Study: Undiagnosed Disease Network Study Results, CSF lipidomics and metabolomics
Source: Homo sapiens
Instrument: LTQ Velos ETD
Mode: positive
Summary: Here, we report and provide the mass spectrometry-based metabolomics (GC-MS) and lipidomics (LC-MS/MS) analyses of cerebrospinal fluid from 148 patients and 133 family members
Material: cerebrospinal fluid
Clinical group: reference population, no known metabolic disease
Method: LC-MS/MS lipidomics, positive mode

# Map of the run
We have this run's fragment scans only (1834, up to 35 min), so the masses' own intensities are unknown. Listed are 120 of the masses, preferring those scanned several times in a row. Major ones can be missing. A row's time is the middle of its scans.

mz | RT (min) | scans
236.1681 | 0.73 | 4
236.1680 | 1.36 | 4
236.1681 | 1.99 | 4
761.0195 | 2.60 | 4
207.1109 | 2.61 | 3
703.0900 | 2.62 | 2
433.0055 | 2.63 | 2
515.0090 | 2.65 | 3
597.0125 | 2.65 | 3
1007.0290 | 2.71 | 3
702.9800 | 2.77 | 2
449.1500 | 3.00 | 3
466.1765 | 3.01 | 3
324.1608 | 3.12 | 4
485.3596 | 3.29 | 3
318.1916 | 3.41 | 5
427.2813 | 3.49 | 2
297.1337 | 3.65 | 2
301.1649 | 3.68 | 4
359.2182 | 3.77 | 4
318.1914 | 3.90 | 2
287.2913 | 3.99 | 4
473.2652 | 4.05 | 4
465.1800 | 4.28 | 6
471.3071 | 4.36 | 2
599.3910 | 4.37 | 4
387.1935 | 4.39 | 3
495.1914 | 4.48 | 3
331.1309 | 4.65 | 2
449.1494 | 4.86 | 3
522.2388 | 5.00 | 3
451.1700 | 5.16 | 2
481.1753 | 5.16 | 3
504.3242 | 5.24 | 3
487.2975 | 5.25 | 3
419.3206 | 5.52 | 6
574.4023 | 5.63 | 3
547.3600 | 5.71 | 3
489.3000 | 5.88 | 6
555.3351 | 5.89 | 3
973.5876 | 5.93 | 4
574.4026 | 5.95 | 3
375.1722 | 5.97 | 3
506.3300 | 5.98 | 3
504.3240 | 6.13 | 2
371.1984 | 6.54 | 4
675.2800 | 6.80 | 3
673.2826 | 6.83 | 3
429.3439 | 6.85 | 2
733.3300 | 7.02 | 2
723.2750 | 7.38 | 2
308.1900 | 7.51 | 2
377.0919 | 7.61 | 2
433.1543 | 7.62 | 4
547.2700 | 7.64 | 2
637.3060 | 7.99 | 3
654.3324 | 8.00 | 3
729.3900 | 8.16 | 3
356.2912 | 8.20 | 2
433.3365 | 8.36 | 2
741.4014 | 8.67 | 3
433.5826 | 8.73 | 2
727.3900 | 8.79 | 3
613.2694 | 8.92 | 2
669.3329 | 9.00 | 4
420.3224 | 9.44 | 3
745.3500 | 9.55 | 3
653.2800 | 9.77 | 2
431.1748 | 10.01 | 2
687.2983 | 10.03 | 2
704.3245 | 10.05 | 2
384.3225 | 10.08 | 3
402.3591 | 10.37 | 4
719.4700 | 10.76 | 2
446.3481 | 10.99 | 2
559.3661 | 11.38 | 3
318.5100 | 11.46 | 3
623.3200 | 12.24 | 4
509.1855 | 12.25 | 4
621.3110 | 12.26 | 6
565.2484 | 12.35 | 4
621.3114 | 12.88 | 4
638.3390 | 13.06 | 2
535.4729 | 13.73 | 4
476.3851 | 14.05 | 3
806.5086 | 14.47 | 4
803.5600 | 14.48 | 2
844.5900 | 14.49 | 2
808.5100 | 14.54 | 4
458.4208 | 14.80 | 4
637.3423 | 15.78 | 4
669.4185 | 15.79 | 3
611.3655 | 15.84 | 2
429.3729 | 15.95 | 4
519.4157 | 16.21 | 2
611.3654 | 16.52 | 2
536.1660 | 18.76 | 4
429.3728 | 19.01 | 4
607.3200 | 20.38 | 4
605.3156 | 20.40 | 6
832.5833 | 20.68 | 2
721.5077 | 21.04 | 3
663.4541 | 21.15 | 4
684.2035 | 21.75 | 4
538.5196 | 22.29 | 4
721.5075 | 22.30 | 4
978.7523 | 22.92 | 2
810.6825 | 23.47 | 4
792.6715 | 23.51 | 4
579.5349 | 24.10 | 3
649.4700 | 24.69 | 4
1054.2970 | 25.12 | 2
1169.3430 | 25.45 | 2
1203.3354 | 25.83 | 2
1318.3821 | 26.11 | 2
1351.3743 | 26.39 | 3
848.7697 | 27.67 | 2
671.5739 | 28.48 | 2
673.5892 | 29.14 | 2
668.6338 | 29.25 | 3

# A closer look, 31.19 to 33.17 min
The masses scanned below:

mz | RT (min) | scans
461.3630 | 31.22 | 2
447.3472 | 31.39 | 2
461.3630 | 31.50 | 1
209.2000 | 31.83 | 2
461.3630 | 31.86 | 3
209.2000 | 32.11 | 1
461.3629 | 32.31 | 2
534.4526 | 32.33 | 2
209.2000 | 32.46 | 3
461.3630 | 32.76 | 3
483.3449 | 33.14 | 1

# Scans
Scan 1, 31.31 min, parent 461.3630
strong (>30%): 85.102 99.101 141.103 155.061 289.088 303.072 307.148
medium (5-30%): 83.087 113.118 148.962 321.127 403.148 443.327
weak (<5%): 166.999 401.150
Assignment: Best ion formula, uncertain: C29H49O4+. This ion alone may not settle the call. Some main peaks are unassigned, so the spectrum may be mixed.

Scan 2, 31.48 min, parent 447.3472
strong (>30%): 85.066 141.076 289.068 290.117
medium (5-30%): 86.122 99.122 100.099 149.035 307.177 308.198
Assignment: Best ion formula, uncertain: C28H47O4+. Some main peaks are unassigned, so the spectrum may be mixed.

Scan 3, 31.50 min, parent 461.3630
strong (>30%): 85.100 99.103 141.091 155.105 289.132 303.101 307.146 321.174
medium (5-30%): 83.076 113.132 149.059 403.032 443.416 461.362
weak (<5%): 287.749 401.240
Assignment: Best ion formula, uncertain: C29H49O4+. This ion alone may not settle the call. Some main peaks are unassigned, so the spectrum may be mixed.

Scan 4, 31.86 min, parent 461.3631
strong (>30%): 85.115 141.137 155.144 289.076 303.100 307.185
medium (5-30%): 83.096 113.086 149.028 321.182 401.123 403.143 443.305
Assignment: Best ion formula, uncertain: C29H49O4+. This ion alone may not settle the call. Some main peaks are unassigned, so the spectrum may be mixed.

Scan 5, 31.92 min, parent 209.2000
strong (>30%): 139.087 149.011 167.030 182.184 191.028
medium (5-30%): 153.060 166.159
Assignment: Likely siloxane background ion. A better scan would help confirm this.

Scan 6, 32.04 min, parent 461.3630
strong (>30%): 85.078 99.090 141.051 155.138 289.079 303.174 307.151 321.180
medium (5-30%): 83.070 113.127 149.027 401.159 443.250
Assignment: Best ion formula, uncertain: C29H49O4+. This ion alone may not settle the call. Some main peaks are unassigned, so the spectrum may be mixed.

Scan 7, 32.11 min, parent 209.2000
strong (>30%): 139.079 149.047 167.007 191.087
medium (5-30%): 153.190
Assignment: Likely siloxane background ion.

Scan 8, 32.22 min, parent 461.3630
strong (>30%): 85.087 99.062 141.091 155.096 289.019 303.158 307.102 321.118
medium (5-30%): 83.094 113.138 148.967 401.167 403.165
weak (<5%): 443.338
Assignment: Best ion formula, uncertain: C29H49O4+. This ion alone may not settle the call. Some main peaks are unassigned, so the spectrum may be mixed.

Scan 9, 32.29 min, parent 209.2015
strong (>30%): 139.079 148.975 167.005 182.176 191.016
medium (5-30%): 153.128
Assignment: Best ion formula, uncertain: C13H25N2+. A better scan would help confirm this. Some main peaks are unassigned, so the spectrum may be mixed.

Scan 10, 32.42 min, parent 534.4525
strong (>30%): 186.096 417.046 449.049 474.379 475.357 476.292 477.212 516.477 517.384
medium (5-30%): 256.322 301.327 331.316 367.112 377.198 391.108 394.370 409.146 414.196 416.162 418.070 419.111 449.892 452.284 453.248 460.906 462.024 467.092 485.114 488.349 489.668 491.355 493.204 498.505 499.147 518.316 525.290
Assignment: Best ion formula, uncertain: C33H60NO4+. A better scan would help confirm this. Some main peaks are unassigned, so the spectrum may be mixed.

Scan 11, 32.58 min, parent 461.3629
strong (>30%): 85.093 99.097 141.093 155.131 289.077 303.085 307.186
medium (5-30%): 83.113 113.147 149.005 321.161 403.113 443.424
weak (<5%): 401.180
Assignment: Best ion formula, uncertain: C29H49O4+. A better scan would help confirm this. Some main peaks are unassigned, so the spectrum may be mixed.

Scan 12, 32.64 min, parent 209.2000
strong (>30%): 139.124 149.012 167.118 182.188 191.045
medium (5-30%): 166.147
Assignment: Neutral losses: HCN to 182.188. Formula: undetermined. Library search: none.

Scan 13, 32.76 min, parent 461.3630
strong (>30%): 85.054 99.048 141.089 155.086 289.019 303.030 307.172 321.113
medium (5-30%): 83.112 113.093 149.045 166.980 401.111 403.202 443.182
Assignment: Best ion formula, uncertain: C29H49O4+. A better scan would help confirm this. Some main peaks are unassigned, so the spectrum may be mixed.

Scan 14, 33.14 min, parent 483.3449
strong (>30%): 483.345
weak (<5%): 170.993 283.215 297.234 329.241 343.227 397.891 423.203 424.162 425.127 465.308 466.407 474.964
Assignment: Best ion formula, uncertain: C29H48NaO4+. This ion alone may not settle the call.

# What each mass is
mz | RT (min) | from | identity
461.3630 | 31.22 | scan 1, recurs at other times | tentatively C29H49O4+ (the spectrum may be mixed) (perhaps background, or a peak's tail)
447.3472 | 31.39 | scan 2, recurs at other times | tentatively C28H47O4+ (the spectrum may be mixed) (perhaps background, or a peak's tail)
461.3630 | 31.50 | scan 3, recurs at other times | tentatively C29H49O4+ (the spectrum may be mixed) (perhaps background, or a peak's tail)
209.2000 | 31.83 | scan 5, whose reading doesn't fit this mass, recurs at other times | unknown (perhaps background, or a peak's tail)
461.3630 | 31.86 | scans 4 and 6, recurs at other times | tentatively C29H49O4+ (the spectrum may be mixed) (perhaps background, or a peak's tail)
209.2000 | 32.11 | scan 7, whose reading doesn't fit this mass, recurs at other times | unknown (perhaps background, or a peak's tail)
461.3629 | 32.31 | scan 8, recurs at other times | tentatively C29H49O4+ (the spectrum may be mixed) (perhaps background, or a peak's tail)
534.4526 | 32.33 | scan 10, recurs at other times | tentatively C33H60NO4+ (the spectrum may be mixed) (perhaps background, or a peak's tail)
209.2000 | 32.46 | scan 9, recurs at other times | tentatively C13H25N2+ (the spectrum may be mixed) (perhaps background, or a peak's tail)
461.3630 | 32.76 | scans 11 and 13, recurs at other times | tentatively C29H49O4+ (the spectrum may be mixed) (perhaps background, or a peak's tail)
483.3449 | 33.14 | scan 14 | tentatively C29H48NaO4+